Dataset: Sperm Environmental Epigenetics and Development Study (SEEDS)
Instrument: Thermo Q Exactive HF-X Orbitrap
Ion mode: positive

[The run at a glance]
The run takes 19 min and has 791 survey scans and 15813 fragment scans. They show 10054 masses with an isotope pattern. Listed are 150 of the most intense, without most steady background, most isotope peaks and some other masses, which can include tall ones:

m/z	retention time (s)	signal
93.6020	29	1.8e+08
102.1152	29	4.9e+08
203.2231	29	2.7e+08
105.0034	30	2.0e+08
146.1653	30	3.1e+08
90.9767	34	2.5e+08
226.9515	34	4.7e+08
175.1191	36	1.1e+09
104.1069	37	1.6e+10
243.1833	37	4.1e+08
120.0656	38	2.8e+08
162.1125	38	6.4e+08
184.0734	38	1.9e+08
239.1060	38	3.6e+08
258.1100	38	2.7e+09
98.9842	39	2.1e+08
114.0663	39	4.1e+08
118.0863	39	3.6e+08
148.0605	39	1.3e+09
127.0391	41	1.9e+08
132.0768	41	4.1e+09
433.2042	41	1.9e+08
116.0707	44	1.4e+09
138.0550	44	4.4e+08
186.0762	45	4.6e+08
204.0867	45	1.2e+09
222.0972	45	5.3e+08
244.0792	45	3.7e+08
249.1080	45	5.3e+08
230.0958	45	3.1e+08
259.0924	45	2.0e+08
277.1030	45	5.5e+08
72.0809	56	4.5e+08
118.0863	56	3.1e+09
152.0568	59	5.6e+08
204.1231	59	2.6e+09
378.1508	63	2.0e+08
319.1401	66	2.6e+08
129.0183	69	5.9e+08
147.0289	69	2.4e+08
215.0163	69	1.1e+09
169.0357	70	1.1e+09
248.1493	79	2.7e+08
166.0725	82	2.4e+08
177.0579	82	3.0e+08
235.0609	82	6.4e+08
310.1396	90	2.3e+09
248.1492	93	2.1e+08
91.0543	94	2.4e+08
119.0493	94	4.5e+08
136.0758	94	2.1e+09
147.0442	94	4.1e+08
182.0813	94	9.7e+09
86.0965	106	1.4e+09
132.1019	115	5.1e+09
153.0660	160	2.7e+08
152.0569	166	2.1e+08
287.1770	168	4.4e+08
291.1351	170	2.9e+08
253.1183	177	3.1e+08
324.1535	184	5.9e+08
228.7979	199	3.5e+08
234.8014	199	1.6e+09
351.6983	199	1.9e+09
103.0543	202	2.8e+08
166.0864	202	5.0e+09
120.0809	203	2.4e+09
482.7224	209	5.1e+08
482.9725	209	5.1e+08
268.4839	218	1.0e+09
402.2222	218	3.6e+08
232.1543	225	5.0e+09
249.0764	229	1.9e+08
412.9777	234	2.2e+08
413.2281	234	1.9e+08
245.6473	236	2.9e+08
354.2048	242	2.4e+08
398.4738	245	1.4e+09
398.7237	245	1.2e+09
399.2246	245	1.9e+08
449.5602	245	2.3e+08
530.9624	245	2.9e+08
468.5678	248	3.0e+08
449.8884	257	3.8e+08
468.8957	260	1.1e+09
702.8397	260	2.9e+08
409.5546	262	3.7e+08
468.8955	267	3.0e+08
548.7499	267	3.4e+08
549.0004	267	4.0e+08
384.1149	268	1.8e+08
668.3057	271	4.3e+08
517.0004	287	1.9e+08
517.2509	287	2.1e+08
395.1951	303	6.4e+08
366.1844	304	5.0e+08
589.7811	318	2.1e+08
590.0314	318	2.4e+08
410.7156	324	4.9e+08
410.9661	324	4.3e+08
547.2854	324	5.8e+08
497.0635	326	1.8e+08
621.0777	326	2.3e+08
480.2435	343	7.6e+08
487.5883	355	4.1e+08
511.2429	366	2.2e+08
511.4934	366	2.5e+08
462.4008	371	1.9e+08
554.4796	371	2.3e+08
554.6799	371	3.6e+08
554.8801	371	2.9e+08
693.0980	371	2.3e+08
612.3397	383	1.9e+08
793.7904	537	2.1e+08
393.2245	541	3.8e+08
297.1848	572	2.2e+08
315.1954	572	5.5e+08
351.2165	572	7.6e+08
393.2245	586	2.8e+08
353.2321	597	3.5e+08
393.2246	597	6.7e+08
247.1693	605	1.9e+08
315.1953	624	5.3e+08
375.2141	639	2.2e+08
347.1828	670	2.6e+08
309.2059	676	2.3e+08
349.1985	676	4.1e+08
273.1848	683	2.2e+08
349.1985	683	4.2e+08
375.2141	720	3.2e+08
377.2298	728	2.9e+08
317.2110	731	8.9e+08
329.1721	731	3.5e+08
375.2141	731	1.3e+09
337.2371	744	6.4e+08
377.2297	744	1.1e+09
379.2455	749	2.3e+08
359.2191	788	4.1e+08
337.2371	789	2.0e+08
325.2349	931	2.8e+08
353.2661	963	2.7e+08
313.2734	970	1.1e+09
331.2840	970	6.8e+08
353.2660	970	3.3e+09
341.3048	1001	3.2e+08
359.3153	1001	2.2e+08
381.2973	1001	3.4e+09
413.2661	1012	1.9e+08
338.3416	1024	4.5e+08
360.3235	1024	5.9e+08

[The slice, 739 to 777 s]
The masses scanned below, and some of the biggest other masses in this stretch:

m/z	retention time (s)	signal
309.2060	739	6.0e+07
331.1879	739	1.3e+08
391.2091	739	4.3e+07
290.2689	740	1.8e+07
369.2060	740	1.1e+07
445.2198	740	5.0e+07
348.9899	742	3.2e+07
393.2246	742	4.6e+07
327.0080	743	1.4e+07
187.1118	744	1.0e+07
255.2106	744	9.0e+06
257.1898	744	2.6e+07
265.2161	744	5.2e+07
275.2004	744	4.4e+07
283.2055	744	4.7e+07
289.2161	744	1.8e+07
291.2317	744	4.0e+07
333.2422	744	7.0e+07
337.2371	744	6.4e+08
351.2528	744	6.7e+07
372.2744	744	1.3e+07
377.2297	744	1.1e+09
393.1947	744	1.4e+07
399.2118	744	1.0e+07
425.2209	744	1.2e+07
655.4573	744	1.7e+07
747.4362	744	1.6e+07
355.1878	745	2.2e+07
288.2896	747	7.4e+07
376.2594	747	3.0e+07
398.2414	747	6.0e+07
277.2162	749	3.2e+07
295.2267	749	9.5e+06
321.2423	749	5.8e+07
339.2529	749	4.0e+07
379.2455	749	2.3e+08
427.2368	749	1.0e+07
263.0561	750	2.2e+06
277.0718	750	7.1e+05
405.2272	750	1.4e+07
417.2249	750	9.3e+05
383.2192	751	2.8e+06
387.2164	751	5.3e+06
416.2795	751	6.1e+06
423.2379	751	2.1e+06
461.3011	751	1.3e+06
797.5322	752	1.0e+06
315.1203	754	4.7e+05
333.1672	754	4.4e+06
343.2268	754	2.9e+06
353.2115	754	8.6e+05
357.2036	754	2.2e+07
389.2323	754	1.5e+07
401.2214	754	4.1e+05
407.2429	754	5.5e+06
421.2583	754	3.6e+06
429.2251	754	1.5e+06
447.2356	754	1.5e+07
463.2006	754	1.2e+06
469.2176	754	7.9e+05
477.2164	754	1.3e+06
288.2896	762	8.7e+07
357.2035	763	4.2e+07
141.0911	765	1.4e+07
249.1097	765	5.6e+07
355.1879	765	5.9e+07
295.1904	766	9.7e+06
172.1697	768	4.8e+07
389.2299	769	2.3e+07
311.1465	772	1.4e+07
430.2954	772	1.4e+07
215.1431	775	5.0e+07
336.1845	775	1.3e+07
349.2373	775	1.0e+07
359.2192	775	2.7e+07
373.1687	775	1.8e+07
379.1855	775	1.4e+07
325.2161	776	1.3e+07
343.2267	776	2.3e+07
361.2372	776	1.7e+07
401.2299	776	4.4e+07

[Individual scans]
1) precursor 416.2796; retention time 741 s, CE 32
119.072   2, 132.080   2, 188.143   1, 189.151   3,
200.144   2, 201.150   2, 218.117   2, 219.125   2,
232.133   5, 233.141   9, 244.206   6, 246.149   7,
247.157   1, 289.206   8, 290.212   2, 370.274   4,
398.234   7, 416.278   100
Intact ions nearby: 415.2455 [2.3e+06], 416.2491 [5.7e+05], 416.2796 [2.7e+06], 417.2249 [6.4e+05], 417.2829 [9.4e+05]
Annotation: Composition C25H38NO4+; not identified further.
Annotated peaks:
- 416.278: precursor
- 370.274: C24H36NO2+ (loss of CH2O2)
- 247.157: C15H21NO2+•
- 246.149: C15H20NO2+
- 244.206: C17H26N+
- 233.141: C14H19NO2+•
- 232.133: C14H18NO2+
- 219.125: C13H17NO2+•
- 218.117: C13H16NO2+
- 201.150: C14H19N+•
- 200.144: C14H18N+
- 189.151: C13H19N+•
- 188.143: C13H18N+
- 132.080: C9H10N+

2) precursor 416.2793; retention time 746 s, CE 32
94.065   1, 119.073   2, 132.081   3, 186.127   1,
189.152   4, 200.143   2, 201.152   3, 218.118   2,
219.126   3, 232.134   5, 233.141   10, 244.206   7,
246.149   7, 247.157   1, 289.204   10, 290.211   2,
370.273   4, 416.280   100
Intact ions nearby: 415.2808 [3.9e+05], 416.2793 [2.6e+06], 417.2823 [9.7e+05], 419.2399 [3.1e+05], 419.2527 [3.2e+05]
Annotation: Composition C25H38NO4+; not identified further.
Annotated peaks:
- 416.280: precursor
- 290.211: C18H28NO2+
- 289.204: C18H27NO2+•
- 247.157: C15H21NO2+•
- 246.149: C15H20NO2+
- 244.206: C17H26N+
- 233.141: C14H19NO2+•
- 232.134: C14H18NO2+
- 219.126: C13H17NO2+•
- 218.118: C13H16NO2+
- 201.152: C14H19N+•
- 200.143: C14H18N+
- 189.152: C13H19N+•
- 132.081: C9H10N+
- 119.073: C8H9N+•
- 94.065: C6H8N+

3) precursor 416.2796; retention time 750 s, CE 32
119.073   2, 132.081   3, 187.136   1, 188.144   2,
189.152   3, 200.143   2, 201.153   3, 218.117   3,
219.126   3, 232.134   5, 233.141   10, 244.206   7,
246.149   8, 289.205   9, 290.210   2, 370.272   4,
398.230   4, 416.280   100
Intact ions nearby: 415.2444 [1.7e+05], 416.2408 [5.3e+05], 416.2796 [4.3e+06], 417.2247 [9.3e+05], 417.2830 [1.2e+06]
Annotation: Composition C25H38NO4+; not identified further.
Annotated peaks:
- 416.280: precursor
- 289.205: C18H27NO2+•
- 246.149: C15H20NO2+
- 244.206: C17H26N+
- 233.141: C14H19NO2+•
- 232.134: C14H18NO2+
- 219.126: C13H17NO2+•
- 218.117: C13H16NO2+
- 200.143: C14H18N+
- 189.152: C13H19N+•
- 188.144: C13H18N+
- 187.136: C13H17N+•
- 132.081: C9H10N+
- 119.073: C8H9N+•

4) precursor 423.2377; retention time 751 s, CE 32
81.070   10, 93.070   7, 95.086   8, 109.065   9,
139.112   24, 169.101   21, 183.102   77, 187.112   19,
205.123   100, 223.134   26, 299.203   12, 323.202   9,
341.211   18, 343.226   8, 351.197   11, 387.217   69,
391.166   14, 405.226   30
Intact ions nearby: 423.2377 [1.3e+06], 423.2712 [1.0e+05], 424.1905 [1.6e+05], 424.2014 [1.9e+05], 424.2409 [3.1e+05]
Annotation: Tentative composition C23H35O7+.
Annotated peaks:
- 387.217: C23H31O5+ (loss of 2 H2O)
- 351.197: C23H27O3+
- 343.226: C22H31O3+ (loss of CH4O4)
- 341.211: C22H29O3+
- 223.134: C13H19O3+
- 205.123: C13H17O2+
- 187.112: C13H15O+
- 183.102: C10H15O3+
- 169.101: C13H13+
- 139.112: C9H15O+
- 109.065: C7H9O+
- 95.086: C7H11+
- 93.070: C7H9+
- 81.070: C6H9+

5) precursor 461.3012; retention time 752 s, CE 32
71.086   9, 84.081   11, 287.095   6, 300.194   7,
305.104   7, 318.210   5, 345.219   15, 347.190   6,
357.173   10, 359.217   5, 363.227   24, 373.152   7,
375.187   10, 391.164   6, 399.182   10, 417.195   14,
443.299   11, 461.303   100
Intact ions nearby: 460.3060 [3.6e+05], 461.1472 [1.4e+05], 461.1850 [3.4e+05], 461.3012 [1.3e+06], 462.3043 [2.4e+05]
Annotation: By mass alone: 84.081 C5H10N+, 71.086 C5H11+. Often a marker: 84.081 (lysine or pipecolate immonium); isomers are possible. Formula: undetermined. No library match.

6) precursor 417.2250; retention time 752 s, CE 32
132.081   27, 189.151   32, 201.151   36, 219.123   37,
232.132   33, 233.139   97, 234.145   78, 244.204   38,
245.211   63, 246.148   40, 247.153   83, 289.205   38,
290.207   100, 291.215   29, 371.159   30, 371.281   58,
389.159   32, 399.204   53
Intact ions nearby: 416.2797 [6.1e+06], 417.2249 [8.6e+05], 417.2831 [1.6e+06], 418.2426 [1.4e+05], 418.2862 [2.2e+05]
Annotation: Tentative composition C22H34NaO6+. Another ion of the same compound would help confirm this. The spectrum may be mixed.

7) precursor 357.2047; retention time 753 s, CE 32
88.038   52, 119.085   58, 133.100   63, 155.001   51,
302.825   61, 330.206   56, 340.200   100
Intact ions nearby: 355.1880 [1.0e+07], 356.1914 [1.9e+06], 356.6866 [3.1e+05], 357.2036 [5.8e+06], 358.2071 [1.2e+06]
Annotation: Tentative composition C20H30NaO4+. This scan alone may not settle the call.

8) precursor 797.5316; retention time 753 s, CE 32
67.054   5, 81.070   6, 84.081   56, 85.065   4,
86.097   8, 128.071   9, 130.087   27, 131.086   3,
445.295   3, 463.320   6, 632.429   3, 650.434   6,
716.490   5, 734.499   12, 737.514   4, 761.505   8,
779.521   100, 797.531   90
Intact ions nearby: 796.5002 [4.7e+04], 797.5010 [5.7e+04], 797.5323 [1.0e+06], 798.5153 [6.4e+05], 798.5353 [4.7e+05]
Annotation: Precursor loses H2O to 779.521. By mass alone: 130.087 C6H12NO2+, 128.071 C6H10NO2+, 86.097 C5H12N+, 84.081 C5H10N+, 81.070 C6H9+. Often a marker: 84.081 (lysine or pipecolate immonium); isomers are possible. Formula: undetermined. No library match.

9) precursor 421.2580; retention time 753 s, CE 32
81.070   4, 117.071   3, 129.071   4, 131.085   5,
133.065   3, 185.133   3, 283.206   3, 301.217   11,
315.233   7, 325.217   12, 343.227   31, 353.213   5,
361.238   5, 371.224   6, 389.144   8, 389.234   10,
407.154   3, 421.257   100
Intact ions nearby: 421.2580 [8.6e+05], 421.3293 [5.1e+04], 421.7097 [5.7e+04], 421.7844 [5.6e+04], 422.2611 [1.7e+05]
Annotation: Precursor loses C2H4O2 to 361.238. Formula candidates: C24H37O6+ 0.65. If C24H37O6+: peaks explained: 389.234 C23H33O5+, 361.238 C22H33O4+, 353.213 C23H29O3+, 343.227 C22H31O3+, 325.217 C22H29O2+, 315.233 C21H31O2+, 301.217 C20H29O2+, 283.206 C20H27O+, 185.133 C14H17+, 133.065 C9H9O+, 131.085 C10H11+, 129.071 C10H9+, 117.071 C9H9+, 81.070 C6H9+. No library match. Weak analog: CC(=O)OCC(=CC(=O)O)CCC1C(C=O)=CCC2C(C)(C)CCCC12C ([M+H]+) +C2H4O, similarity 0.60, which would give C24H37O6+.

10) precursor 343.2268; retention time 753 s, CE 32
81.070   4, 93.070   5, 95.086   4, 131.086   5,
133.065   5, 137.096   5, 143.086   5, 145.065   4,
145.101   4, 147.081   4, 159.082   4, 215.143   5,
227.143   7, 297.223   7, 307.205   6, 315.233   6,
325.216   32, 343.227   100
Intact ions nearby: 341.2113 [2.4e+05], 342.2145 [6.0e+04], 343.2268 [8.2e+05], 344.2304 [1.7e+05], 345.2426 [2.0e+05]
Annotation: Composition C22H31O3+; not identified further.
Annotated peaks:
- 343.227: precursor
- 325.216: C22H29O2+ (loss of H2O)
- 315.233: C21H31O2+ (loss of CO)
- 307.205: C22H27O+ (loss of 2 H2O)
- 297.223: C21H29O+ (loss of CH2O2)
- 227.143: C16H19O+
- 215.143: C15H19O+
- 147.081: C10H11O+
- 145.101: C11H13+
- 145.065: C10H9O+
- 143.086: C11H11+
- 137.096: C9H13O+
- 133.065: C9H9O+
- 131.086: C10H11+
- 95.086: C7H11+
- 93.070: C7H9+
- 81.070: C6H9+

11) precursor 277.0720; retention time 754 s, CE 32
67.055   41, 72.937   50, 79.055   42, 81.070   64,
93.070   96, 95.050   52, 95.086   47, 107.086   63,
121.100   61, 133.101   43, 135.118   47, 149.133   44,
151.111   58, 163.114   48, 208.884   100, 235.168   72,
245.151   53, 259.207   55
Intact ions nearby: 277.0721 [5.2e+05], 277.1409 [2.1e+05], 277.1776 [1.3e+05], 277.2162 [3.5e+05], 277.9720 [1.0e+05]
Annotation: Reads as inorganic or metal-containing ion. This scan alone may not settle the call. The spectrum may be mixed.

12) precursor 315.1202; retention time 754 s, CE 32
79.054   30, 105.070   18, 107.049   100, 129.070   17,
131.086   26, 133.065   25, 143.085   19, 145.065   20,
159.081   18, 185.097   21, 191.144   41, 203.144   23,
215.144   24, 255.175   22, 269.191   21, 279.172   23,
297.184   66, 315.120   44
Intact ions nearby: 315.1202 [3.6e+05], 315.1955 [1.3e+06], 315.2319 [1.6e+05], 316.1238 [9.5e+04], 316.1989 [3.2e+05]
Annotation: By mass alone: 143.085 C11H11+, 131.086 C10H11+, 129.070 C10H9+, 107.049 C7H7O+, 105.070 C8H9+, 79.054 C6H7+. Formula: undetermined. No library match. The spectrum may be mixed.

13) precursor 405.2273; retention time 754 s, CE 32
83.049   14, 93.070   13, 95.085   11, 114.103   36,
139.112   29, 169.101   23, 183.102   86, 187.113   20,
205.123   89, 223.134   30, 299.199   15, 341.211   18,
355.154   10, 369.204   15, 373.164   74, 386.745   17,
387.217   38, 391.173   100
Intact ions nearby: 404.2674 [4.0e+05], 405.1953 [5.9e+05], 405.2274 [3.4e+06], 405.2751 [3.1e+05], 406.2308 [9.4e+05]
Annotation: Likely formula C23H32O6 ([M+H]+, ion C23H33O6+).
Annotated peaks:
- 387.217: C23H31O5+ (loss of H2O)
- 341.211: C22H29O3+ (loss of CH2O2 + H2O)
- 205.123: C13H17O2+
- 187.113: C13H15O+
- 183.102: C10H15O3+
- 169.101: C13H13+
- 139.112: C9H15O+
- 95.085: C7H11+
- 93.070: C7H9+
- 83.049: C5H7O+

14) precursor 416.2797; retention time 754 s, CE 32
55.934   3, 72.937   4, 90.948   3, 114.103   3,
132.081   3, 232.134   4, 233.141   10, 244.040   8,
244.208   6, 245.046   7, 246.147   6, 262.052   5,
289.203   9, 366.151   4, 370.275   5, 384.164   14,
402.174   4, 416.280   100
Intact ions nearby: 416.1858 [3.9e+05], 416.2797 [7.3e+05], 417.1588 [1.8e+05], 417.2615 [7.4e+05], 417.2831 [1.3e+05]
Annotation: Composition C25H38NO4+; not identified further. This scan alone may not settle the call.

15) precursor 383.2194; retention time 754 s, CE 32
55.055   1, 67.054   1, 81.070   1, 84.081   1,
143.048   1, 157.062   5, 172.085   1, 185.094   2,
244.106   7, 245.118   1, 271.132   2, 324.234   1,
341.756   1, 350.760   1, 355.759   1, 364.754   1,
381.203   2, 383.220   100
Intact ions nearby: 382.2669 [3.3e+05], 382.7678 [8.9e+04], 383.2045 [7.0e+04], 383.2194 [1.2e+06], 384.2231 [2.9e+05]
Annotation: By mass alone: 84.081 C5H10N+, 81.070 C6H9+, 67.054 C5H7+, 55.055 C4H7+. Formula: undetermined. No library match.

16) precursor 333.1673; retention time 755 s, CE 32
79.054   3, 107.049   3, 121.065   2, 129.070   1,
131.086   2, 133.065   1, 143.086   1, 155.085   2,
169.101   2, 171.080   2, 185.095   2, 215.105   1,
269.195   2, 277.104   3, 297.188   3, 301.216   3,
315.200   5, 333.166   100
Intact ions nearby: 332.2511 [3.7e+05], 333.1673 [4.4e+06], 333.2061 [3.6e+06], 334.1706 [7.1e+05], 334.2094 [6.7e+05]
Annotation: Likely formula C17H26O5 ([M+Na]+, ion C17H26NaO5+). Another ion of the same compound would help confirm this.
Annotated peaks:
- 333.166: precursor
- 277.104: C13H18NaO5+ (loss of C4H8)
- 215.105: C12H16NaO2+
- 171.080: C12H11O+
- 169.101: C13H13+
- 155.085: C12H11+
- 143.086: C11H11+
- 133.065: C9H9O+
- 131.086: C10H11+
- 129.070: C10H9+
- 121.065: C8H9O+
- 107.049: C7H7O+
- 79.054: C6H7+

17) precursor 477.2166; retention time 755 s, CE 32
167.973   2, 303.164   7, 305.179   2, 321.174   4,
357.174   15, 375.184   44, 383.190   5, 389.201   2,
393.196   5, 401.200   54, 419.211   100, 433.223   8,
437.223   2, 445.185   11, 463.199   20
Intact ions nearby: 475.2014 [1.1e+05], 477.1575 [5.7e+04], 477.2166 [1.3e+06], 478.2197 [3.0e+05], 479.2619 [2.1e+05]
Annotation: Formula candidates: C22H39O7P2+ 0.64. If right, neutral C22H38O7P2, [M+H]+. If C22H39O7P2+: assigned ions: 419.211 C20H37O5P2+, 401.200 C20H35O4P2+, 393.196 C18H35O5P2+, 383.190 C20H33O3P2+, 375.184 C18H33O4P2+, 357.174 C18H31O3P2+, 321.174 C15H31O3P2+. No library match.

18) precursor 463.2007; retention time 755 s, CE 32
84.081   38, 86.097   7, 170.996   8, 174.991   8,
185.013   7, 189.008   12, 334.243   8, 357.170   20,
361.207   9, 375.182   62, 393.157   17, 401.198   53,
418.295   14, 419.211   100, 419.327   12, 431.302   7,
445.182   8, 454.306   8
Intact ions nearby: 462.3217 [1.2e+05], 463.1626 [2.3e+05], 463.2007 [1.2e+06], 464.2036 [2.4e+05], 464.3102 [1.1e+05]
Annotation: Precursor loses CO2 to 419.211. By mass alone: 86.097 C5H12N+, 84.081 C5H10N+. Often a marker: 84.081 (lysine or pipecolate immonium); isomers are possible. Formula: undetermined. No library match.

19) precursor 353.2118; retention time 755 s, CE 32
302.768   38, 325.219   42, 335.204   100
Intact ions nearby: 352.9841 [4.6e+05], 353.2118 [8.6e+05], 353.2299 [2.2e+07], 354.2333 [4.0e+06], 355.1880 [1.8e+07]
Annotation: Tentative composition C23H29O3+. Another ion of the same compound would help confirm this. The spectrum may be mixed.

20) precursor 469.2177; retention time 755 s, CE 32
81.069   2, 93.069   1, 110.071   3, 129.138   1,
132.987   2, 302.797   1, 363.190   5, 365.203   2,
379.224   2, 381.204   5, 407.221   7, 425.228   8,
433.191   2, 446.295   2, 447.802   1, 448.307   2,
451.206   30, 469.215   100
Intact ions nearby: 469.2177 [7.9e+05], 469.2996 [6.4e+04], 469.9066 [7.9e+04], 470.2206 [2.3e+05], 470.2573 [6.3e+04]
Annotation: Precursor loses CO2 to 425.228. By mass alone: 110.071 C5H8N3+, 81.069 C6H9+. Formula: undetermined. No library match.

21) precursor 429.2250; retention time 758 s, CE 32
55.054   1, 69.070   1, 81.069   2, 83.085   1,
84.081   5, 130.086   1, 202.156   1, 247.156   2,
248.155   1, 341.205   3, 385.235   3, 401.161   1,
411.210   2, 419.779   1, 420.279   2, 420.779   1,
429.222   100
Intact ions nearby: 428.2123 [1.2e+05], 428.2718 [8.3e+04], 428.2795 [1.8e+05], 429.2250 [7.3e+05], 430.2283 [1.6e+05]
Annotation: Precursor loses CO2 to 385.235. By mass alone: 84.081 C5H10N+, 69.070 C5H9+, 55.054 C4H7+. Often a marker: 84.081 (lysine or pipecolate immonium); isomers are possible. Formula: undetermined. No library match.

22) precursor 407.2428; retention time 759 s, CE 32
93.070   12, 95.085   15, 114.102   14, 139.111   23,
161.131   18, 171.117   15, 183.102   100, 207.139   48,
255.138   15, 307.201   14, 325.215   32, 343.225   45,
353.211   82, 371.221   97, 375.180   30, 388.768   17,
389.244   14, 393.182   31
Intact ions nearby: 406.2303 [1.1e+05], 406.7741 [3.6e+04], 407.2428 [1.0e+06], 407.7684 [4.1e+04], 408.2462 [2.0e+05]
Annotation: Likely formula C23H34O6 ([M+H]+, ion C23H35O6+).

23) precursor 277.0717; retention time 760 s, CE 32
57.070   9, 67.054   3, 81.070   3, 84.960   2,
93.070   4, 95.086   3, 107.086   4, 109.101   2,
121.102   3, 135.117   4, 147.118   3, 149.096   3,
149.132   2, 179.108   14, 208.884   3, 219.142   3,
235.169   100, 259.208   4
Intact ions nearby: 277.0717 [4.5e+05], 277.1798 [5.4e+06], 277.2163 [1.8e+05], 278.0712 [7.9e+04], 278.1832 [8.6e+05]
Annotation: Reads as inorganic or metal-containing ion. This scan alone may not settle the call. The spectrum may be mixed.

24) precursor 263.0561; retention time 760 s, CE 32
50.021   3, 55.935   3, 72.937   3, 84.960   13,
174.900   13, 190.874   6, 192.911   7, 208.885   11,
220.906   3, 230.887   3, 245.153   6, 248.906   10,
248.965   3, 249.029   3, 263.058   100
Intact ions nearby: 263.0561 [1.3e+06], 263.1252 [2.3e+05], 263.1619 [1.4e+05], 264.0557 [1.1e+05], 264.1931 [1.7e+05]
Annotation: Reads as inorganic or metal-containing ion.

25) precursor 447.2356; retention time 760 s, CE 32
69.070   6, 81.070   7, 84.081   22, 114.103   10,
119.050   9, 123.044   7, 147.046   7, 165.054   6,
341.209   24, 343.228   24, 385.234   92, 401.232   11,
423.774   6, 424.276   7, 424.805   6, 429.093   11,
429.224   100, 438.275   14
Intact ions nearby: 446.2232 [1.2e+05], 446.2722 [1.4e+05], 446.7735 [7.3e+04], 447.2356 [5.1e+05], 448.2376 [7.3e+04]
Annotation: By mass alone: 114.103 C5H12N3+, 84.081 C5H10N+, 81.070 C6H9+, 69.070 C5H9+. Often a marker: 84.081 (lysine or pipecolate immonium); isomers are possible. Formula candidates: C21H31N6O5+ 0.24. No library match.

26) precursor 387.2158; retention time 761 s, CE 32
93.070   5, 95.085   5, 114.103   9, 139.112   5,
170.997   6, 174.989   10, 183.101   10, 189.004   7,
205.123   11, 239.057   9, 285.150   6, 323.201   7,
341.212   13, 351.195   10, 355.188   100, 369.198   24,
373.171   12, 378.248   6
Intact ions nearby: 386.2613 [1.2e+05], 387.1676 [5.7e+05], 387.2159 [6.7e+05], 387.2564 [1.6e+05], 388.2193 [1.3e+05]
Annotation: Tentative composition C21H32NaO5+. This scan alone may not settle the call. The spectrum may be mixed.
Annotated peaks:
- 355.188: C20H28NaO4+ (loss of CH4O)
- 205.123: C13H17O2+
- 183.101: C10H15O3+
- 139.112: C9H15O+
- 95.085: C7H11+
- 93.070: C7H9+

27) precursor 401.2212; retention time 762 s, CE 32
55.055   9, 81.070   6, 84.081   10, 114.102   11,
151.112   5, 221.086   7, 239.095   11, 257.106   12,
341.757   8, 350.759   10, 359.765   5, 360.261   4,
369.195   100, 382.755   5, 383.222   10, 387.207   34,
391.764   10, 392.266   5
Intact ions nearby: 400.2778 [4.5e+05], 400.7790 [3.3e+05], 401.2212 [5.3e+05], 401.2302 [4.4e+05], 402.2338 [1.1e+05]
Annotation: Precursor loses CH4O to 369.195. By mass alone: 114.102 C5H12N3+, 84.081 C5H10N+, 81.070 C6H9+, 55.055 C4H7+. Formula: undetermined. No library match. The spectrum may be mixed.

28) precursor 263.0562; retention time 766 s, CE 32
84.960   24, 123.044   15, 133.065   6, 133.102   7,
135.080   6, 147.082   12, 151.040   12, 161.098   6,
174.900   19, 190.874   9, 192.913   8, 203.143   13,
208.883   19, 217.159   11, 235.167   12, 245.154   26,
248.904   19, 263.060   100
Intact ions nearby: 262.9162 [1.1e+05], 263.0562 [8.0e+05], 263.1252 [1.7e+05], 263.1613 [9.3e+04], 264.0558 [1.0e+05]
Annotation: Reads as inorganic or metal-containing ion. This scan alone may not settle the call.

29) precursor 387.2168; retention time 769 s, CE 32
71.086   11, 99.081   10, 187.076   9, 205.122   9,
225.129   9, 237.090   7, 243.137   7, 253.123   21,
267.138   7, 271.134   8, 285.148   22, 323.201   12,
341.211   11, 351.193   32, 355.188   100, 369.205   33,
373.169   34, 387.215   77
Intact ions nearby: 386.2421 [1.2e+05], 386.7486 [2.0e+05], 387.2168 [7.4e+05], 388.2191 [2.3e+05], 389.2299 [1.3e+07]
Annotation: Composition C23H31O5+; not identified further.

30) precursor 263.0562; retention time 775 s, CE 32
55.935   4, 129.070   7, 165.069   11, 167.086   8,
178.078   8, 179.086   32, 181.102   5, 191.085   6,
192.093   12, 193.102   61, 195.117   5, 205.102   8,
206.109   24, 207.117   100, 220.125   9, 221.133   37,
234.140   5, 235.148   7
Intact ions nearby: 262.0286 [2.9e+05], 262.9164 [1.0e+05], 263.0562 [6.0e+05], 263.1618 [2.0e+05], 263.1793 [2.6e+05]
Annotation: Reads as inorganic or metal-containing ion. This scan alone may not settle the call. The spectrum may be mixed.

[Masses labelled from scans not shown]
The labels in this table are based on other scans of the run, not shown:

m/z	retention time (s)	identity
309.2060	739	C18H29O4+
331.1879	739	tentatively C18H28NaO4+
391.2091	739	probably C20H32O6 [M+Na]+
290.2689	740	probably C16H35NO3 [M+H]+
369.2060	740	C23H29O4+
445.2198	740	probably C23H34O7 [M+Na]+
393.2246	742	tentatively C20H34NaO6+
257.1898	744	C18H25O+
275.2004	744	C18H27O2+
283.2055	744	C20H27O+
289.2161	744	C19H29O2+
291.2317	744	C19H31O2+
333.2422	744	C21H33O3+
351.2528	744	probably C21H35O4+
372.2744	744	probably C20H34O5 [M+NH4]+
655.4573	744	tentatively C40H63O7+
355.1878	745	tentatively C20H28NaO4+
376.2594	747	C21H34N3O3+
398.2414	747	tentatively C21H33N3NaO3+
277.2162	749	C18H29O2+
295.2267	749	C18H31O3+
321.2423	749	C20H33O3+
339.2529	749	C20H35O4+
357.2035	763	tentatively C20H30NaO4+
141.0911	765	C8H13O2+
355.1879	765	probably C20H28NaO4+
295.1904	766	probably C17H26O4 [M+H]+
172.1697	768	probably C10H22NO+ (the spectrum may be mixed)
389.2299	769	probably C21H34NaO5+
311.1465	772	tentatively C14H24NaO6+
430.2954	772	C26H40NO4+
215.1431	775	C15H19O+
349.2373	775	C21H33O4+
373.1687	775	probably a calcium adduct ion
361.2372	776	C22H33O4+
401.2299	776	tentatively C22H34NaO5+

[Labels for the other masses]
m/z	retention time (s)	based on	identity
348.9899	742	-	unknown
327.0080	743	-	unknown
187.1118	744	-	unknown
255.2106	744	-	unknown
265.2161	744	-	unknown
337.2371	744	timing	probably [M+H-H2O]+ of the molecule that gives 372.2744 (C20H34O5)
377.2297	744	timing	probably [M+Na]+ of the molecule that gives 372.2744 (C20H34O5)
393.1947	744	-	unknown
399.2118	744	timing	probably [M+2Na-H]+ of the molecule that gives 372.2744 (C20H34O5)
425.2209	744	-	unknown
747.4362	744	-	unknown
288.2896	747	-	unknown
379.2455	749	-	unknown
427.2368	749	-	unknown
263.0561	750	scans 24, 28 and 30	probably an inorganic or metal-containing ion
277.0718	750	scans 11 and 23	probably an inorganic or metal-containing ion
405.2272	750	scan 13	probably C23H32O6 [M+H]+
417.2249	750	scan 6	tentatively C22H34NaO6+ (the spectrum may be mixed)
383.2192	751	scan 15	unknown
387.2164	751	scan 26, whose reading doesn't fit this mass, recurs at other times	unknown (perhaps background, or a peak's tail)
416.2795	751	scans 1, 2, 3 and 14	C25H38NO4+
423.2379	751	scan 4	tentatively C23H35O7+
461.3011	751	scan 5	unknown
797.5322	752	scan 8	unknown
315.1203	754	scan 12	unknown
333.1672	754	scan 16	probably C17H26O5 [M+Na]+
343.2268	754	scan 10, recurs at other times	C22H31O3+ (perhaps background, or a peak's tail)
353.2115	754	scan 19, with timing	C23H29O3+, probably an in-source fragment of the molecule that gives 407.2429 (C23H34O6)
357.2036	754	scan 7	tentatively C20H30NaO4+
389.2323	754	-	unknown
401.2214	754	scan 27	unknown
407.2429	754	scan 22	probably C23H34O6 [M+H]+
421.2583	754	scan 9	unknown
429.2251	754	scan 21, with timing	probably [M+Na]+ of the molecule that gives 407.2429 (C23H34O6)
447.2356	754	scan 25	unknown
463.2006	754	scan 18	unknown
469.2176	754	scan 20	unknown
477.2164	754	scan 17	unknown
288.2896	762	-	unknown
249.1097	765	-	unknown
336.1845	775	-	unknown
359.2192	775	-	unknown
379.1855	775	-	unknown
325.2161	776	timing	probably [M+H-2H2O]+ of the molecule that gives 361.2372 (C22H32O4)
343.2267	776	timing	probably [M+H-H2O]+ of the molecule that gives 361.2372 (C22H32O4)

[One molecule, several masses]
- At 744 s, 4 masses probably come from one molecule, C20H34O5: 372.2744 [M+NH4]+, 377.2297 [M+Na]+, 337.2371 [M+H-H2O]+ and 399.2118 [M+2Na-H]+.
- At 754 s, 3 masses probably come from one molecule, C23H34O6: 407.2429 [M+H]+, 429.2251 [M+Na]+ and 353.2115 fragment.
- At 776 s, 3 masses probably come from one molecule, C22H32O4: 361.2372 [M+H]+, 343.2267 [M+H-H2O]+ and 325.2161 [M+H-2H2O]+.